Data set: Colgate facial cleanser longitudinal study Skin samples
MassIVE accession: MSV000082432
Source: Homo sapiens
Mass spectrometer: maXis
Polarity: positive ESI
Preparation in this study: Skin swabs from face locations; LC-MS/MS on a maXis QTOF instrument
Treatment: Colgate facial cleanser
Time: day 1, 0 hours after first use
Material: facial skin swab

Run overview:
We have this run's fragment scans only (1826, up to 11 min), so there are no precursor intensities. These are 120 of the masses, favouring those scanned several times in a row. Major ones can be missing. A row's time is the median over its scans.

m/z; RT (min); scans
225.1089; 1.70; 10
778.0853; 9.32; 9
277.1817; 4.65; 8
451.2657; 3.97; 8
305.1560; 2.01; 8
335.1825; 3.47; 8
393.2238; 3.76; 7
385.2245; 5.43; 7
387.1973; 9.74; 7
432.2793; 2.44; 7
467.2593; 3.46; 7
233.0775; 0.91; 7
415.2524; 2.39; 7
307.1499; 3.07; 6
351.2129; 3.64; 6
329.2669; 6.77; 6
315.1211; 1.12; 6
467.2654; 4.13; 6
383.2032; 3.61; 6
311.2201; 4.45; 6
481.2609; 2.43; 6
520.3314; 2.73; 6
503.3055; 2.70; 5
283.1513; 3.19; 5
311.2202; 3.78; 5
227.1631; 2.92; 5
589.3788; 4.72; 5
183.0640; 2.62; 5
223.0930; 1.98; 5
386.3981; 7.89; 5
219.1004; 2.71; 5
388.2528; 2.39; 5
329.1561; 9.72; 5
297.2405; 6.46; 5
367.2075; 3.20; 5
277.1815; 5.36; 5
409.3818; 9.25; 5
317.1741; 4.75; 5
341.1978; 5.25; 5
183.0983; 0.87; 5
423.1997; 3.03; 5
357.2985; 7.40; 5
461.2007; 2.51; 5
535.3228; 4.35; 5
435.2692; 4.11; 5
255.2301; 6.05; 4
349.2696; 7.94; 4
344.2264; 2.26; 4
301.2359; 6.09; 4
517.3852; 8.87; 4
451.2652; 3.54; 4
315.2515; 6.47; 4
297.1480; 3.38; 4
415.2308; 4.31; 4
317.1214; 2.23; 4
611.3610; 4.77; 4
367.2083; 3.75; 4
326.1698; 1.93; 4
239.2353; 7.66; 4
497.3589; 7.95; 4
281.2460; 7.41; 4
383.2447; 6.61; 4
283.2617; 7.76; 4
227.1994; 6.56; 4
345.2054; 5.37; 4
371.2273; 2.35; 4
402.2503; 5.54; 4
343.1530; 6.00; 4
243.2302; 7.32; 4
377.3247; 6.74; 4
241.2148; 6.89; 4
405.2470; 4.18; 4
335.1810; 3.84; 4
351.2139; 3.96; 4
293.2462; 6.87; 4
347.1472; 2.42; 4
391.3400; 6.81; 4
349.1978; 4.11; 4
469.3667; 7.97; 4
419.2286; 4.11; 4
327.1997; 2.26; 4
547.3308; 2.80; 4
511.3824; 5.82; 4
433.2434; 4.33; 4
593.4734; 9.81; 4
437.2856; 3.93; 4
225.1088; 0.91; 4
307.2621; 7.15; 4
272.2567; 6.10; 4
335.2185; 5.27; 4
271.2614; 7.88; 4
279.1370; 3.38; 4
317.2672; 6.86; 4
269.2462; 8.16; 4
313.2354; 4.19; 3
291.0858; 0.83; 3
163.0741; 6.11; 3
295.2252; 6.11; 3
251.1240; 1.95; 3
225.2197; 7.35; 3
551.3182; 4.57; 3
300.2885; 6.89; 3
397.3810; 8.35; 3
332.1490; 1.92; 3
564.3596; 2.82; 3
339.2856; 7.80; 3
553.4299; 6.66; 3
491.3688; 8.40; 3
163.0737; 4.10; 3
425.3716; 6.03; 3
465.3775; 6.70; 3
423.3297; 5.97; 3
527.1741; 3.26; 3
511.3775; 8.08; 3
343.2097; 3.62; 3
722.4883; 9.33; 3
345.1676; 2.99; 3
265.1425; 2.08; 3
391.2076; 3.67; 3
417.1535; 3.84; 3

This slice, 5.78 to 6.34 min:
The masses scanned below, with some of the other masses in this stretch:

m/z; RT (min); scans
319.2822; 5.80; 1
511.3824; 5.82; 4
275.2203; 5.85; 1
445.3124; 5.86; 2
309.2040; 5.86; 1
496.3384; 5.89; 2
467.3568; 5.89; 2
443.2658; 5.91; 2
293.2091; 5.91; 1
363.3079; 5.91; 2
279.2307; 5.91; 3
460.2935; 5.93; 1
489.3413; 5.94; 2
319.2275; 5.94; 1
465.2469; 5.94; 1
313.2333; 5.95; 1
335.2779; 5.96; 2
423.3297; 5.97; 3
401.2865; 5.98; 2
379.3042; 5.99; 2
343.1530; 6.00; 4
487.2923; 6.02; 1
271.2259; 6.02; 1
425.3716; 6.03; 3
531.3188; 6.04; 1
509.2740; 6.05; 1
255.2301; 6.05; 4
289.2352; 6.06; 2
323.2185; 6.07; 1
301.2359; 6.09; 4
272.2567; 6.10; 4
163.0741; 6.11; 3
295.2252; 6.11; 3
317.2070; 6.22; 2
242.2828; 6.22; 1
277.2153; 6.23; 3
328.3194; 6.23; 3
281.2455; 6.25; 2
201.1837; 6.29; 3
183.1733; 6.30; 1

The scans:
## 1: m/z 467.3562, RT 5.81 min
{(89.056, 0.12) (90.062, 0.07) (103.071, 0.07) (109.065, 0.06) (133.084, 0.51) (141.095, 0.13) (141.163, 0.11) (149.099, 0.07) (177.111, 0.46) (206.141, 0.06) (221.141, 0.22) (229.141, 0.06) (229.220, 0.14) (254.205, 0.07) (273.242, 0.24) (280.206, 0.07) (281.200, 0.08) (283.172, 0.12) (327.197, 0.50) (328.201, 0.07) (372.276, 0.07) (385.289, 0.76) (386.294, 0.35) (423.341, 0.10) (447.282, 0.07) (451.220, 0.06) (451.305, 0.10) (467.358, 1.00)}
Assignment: Best ion formula, uncertain: C24H51O8+.

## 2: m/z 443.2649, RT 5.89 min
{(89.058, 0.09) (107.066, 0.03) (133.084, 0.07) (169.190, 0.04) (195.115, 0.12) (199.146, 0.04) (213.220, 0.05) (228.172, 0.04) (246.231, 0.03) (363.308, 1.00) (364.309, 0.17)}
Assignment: Best ion formula, uncertain: C20H43O8S+.
Fragment ions:
  89.058 = C4H9O2+
  133.084 = C6H13O3+
  195.115 = C15H15+
  213.220 = C14H29O+
  363.308 = C20H43O5+ loss of SO3
Possible structures for C20H42O8S [M+H]+ (probability):
  0.43 CCCCCCCCCCCCOCCOCCOCCOCCOS(=O)(=O)O
  0.05 CCCCCCCCCCOCCOCCOCCOCCCCOS(=O)(=O)O
  0.52 other

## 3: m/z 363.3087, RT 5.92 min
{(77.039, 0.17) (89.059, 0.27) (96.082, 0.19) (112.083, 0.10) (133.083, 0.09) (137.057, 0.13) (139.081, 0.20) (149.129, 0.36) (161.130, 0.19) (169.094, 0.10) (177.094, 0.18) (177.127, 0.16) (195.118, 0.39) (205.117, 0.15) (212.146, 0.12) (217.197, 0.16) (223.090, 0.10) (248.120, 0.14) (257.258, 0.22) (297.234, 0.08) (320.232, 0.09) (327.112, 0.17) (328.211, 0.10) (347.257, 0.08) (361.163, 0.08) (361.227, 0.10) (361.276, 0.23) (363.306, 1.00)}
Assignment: Composition C20H43O5+; not identified further. This scan alone may not settle the call. Some main peaks are unassigned, so the spectrum may be mixed.

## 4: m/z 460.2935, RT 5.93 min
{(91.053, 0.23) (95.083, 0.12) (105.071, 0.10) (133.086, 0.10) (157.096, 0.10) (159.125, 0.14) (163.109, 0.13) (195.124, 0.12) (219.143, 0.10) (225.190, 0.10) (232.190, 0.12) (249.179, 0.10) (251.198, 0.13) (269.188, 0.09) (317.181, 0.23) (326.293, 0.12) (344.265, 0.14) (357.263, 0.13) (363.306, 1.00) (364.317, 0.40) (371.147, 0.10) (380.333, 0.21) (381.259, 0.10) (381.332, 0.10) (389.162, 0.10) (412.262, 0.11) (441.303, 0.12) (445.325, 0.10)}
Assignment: [M+NH4]+ of C20H42O8S; a weak lead is CCCCCCCCCCCCOCCOCCOCCOCCOS(=O)(=O)O or something close to it. Class: Organic sulfuric acids and derivatives. This scan alone may not settle the call.
Fragment ions:
  91.053 = C7H7+
  133.086 = C6H13O3+
  232.190 = C12H26NO3+
  251.198 = C16H27O2+
  357.263 = C20H37O5+
  363.306 = C20H43O5+ loss of H3NO3S

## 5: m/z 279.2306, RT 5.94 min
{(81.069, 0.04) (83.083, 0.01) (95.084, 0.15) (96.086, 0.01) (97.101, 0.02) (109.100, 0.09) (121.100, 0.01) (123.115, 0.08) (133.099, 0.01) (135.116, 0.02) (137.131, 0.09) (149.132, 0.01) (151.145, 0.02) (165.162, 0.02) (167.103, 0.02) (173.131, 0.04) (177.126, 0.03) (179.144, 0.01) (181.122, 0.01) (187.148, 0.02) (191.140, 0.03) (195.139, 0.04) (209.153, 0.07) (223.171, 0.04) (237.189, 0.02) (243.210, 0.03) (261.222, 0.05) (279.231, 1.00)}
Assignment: Probably FA 18:3, C18H30O2, as [M+H]+.
Fragment ions:
  81.069 = C6H9+
  95.084 = C7H11+
  97.101 = C7H13+
  109.100 = C8H13+
  121.100 = C9H13+
  123.115 = C9H15+
  133.099 = C10H13+
  135.116 = C10H15+
  137.131 = C10H17+
  149.132 = C11H17+
  165.162 = C12H21+
  177.126 = C12H17O+
  181.122 = C11H17O2+ loss of C7H14
  209.153 = C13H21O2+ loss of C5H10
  243.210 = C18H27+ loss of 2 H2O
  279.231 = C18H31O2+ (precursor)

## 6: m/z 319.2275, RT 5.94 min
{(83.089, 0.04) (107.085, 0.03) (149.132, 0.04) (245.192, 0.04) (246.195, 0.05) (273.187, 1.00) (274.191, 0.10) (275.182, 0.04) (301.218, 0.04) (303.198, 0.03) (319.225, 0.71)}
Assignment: Composition C20H31O3+; not identified further. This scan alone may not settle the call.

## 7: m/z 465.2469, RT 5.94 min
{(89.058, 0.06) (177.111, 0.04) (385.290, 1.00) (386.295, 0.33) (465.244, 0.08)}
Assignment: Appears at about the same time as scan 4, and together they fit one molecule, C20H42O8S, as [M+NH4]+ there and [M+Na]+ here. The ion is then C20H42NaO8S+.
Fragment ions:
  89.058 = C4H9O2+
  177.111 = C8H17O4+
  385.290 = C20H42NaO5+ loss of SO3
  465.244 = C20H42NaO8S+ (precursor)
Possible structures for C20H42O8S [M+Na]+ (probability):
  0.23 CCCCCCCCCCCCOCCOCCOCCOCCOS(=O)(=O)O
  0.77 other

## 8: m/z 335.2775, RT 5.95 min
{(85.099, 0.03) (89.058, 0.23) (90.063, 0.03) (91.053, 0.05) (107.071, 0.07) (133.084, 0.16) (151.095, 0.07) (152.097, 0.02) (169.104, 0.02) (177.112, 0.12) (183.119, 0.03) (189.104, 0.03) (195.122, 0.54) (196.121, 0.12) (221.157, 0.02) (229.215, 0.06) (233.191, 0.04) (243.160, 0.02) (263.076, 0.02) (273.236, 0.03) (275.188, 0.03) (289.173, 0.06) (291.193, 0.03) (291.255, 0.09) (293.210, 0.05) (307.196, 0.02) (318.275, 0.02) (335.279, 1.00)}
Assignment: C18H39O5+; most likely C18H38O5 as [M+H]+. No structure assigned. This scan alone may not settle the call.
Fragment ions:
  91.053 = C7H7+
  151.095 = C6H15O4+
  195.122 = C8H19O5+
  229.215 = C14H29O2+
  335.279 = C18H39O5+ (precursor)
Possible structures for C18H38O5 [M+H]+ (probability):
  0.31 2-[2-[2-(2-decoxyethoxy)ethoxy]ethoxy]ethanol, CCCCCCCCCCOCCOCCOCCOCCO
  0.05 2-[2-[2-[2-(2-methylnonoxy)ethoxy]ethoxy]ethoxy]ethanol, CCCCCCCC(C)COCCOCCOCCOCCO
  0.03 2-[2-[2-[2-(3-methylnonoxy)ethoxy]ethoxy]ethoxy]ethanol, CCCCCCC(C)CCOCCOCCOCCOCCO
  0.61 other

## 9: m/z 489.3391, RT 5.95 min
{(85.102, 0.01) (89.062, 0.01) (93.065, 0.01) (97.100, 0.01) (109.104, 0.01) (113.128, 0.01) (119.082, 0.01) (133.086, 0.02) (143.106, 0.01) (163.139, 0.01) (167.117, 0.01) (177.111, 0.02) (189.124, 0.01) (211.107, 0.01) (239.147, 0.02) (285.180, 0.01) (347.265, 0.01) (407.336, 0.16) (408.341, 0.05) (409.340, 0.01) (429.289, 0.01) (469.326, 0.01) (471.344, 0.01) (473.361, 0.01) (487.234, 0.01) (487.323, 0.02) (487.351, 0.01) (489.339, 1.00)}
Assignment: C24H50NaO8+; most likely C24H50O8 as [M+Na]+. No structure assigned. Class: Organooxygen compounds. This ion alone may not settle the call.
Fragment ions:
  133.086 = C6H13O3+
  143.106 = C8H15O2+
  177.111 = C8H17O4+
  239.147 = C10H23O6+
  407.336 = C22H47O6+ loss of C2H3NaO2
  489.339 = C24H50NaO8+ (precursor)

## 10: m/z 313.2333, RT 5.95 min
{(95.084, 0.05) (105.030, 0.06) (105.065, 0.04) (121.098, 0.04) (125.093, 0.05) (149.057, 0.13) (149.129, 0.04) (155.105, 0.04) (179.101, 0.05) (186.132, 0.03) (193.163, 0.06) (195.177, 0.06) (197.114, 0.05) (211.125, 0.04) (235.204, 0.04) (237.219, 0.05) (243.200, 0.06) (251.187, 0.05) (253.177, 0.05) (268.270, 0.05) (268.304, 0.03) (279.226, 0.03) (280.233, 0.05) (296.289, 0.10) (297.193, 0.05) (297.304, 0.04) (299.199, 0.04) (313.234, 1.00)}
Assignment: Best ion formula, uncertain: C16H34NaO4+. This ion alone may not settle the call.

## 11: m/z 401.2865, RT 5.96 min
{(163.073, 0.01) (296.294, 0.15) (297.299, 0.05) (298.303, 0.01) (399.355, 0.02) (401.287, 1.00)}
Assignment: Best ion formula, uncertain: C20H42NaO6+. This ion alone may not settle the call.

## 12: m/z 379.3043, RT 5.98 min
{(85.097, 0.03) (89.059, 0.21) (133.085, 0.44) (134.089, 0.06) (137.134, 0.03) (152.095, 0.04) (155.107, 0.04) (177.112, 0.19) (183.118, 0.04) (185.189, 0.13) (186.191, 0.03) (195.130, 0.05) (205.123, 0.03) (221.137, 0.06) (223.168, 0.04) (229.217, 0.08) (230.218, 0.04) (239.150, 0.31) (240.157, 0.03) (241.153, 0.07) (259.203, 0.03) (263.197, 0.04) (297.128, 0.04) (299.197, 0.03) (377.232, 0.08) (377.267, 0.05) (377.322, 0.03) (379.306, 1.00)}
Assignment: Best ion formula, uncertain: C20H43O6+. Class: Organooxygen compounds.
Fragment ions:
  89.059 = C4H9O2+
  133.085 = C6H13O3+
  177.112 = C8H17O4+
  185.189 = C12H25O+
  221.137 = C10H21O5+
  263.197 = C17H27O2+
  379.306 = C20H43O6+ (precursor)
Possible structures for C20H42O6 [M+H]+ (probability):
  0.37 2-[2-[2-[2-(2-decoxyethoxy)ethoxy]ethoxy]ethoxy]ethanol, CCCCCCCCCCOCCOCCOCCOCCOCCO
  0.07 CC(C)CCCCCCCOCCOCCOCCOCCOCCO
  0.56 other

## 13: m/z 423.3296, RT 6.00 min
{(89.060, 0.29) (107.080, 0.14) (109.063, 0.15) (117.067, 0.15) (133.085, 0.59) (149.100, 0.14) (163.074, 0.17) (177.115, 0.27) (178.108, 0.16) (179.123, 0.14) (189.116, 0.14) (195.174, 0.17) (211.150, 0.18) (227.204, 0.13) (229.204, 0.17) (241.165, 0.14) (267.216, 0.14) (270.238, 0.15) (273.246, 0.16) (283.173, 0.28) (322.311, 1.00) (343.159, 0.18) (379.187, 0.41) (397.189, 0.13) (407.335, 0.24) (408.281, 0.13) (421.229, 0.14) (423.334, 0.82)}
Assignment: Fragments with one fitting formula: 107.080 C3H11N2O2+, 89.060 C4H9O2+.

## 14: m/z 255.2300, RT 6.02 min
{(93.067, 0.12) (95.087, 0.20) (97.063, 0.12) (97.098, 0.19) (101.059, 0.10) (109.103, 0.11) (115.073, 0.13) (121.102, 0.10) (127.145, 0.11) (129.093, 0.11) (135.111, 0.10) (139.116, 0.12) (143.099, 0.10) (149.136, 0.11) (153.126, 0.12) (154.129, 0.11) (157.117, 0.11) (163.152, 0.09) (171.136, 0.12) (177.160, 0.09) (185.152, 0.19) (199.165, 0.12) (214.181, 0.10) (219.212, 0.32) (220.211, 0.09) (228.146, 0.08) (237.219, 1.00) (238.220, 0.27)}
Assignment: Losses from the precursor: H2O to 237.219, C4H8 to 199.165.

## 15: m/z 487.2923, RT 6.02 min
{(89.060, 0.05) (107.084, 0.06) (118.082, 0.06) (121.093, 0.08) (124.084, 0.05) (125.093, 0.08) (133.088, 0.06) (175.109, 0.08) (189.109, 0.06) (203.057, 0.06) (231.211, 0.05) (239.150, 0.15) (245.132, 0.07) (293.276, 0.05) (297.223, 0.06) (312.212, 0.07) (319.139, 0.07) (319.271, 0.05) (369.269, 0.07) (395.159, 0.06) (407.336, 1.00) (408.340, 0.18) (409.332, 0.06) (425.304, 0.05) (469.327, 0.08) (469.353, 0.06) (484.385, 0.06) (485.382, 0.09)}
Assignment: Best ion formula, uncertain: C30H44ClO3+. This scan alone may not settle the call. Some main peaks are unassigned, so the spectrum may be mixed.

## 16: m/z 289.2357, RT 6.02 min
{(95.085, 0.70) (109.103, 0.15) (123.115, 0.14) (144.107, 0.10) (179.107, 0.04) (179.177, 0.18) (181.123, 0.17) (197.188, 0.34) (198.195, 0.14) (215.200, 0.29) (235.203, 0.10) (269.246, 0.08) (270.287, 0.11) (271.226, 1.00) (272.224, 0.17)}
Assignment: A weak lead: MG 13:0, C16H32O4, [M+H]+.
Fragment ions:
  95.085 = C7H11+
  123.115 = C9H15+
  179.177 = C13H23+
  197.188 = C13H25O+ loss of C3H8O3
  215.200 = C13H27O2+ loss of C3H6O2
  235.203 = C16H27O+ loss of 3 H2O
  271.226 = C16H31O3+ loss of H2O

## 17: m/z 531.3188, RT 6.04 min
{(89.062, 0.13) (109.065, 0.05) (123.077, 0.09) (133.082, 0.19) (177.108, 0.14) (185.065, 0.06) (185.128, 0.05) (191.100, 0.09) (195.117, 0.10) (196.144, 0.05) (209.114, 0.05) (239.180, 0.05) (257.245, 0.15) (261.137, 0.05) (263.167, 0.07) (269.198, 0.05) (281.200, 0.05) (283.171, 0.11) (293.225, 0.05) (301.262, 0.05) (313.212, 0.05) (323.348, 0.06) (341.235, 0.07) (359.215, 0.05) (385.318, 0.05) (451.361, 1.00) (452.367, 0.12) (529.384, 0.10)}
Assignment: Best ion formula, uncertain: C24H51O10S+. This scan alone may not settle the call.
Fragment ions:
  109.065 = C7H9O+
  185.065 = C5H13O7+
  195.117 = C12H19S+
  257.245 = C16H33O2+
  263.167 = C13H27O3S+
  451.361 = C24H51O7+ loss of SO3
Possible structures for C24H50O10S [M+H]+ (probability):
  0.24 CCCCCCCCCCCCOCCOCCOCCOCCOCCOCCOS(=O)(=O)O
  0.76 other

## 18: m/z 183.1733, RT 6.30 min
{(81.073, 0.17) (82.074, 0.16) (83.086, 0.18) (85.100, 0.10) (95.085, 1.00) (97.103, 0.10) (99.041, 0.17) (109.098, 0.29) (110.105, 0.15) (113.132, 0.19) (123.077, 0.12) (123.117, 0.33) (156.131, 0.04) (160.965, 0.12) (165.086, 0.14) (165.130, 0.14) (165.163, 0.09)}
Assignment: Composition C12H23O+; not identified further. This scan alone may not settle the call.

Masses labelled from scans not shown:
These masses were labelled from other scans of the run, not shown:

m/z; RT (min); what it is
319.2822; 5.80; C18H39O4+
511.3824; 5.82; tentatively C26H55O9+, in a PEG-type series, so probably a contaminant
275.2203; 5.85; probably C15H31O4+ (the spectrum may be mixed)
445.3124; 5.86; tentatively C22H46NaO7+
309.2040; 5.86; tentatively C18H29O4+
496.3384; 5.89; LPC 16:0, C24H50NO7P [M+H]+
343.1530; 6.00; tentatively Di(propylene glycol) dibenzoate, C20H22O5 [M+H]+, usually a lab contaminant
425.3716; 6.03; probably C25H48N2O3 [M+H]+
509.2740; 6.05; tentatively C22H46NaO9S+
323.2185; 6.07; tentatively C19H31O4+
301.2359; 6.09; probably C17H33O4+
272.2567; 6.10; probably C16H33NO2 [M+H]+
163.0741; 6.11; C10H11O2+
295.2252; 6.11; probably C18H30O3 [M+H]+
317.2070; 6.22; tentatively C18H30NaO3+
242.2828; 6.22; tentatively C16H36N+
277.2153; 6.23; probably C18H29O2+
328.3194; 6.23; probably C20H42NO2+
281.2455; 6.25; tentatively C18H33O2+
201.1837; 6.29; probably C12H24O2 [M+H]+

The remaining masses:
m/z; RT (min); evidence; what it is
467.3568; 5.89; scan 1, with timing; probably [M+H]+ of the molecule that gives 489.3413 (C24H50O8)
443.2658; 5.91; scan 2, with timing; probably [M+H]+ of the molecule that gives 460.2935 (tentatively CCCCCCCCCCCCOCCOCCOCCOCCOS(=O)(=O)O or an isomer), usually a lab contaminant
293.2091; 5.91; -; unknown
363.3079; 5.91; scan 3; probably C20H43O5+ (the spectrum may be mixed)
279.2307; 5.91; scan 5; likely FA 18:3, C18H30O2 [M+H]+
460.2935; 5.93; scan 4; tentatively CCCCCCCCCCCCOCCOCCOCCOCCOS(=O)(=O)O or an isomer, C20H42O8S [M+NH4]+, usually a lab contaminant
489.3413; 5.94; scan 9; probably C24H50O8 [M+Na]+
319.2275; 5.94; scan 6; probably C20H31O3+
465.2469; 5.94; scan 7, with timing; probably [M+Na]+ of the molecule that gives 460.2935 (tentatively CCCCCCCCCCCCOCCOCCOCCOCCOS(=O)(=O)O or an isomer), usually a lab contaminant
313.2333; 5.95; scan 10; tentatively C16H34NaO4+
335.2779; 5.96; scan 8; probably C18H38O5 [M+H]+, in a PEG-type series, so probably a contaminant
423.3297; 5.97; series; probably a PEG-type polymer or detergent, in a series with steps of C2H4O
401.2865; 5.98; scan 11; tentatively C20H42NaO6+
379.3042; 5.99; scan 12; tentatively C20H43O6+, in a PEG-type series, so probably a contaminant
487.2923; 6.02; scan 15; tentatively C30H44ClO3+ (the spectrum may be mixed), in a PEG-type series, so probably a contaminant
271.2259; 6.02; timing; probably [M+H-H2O]+ of the molecule that gives 289.2352 (tentatively MG 13:0), often an added standard
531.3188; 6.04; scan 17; tentatively C24H51O10S+, in a PEG-type series, so probably a contaminant
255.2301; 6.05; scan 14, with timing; probably [M+H-NH3]+ of the molecule that gives 272.2567 (C16H33NO2)
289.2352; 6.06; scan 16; tentatively MG 13:0, C16H32O4 [M+H]+, often an added standard
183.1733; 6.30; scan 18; probably C12H23O+

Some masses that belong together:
- At 5.93 min, 3 masses probably come from one molecule, tentatively CCCCCCCCCCCCOCCOCCOCCOCCOS(=O)(=O)O or an isomer (C20H42O8S), usually a lab contaminant: 460.2935 [M+NH4]+, 443.2658 [M+H]+ and 465.2469 [M+Na]+.
- At 5.94 min, 2 masses probably come from one molecule, C24H50O8: 489.3413 [M+Na]+ and 467.3568 [M+H]+.
- At 6.06 min, 2 masses probably come from one molecule, tentatively MG 13:0 (C16H32O4), often an added standard: 289.2352 [M+H]+ and 271.2259 [M+H-H2O]+.
- At 6.10 min, 2 masses probably come from one molecule, C16H33NO2: 272.2567 [M+H]+ and 255.2301 [M+H-NH3]+.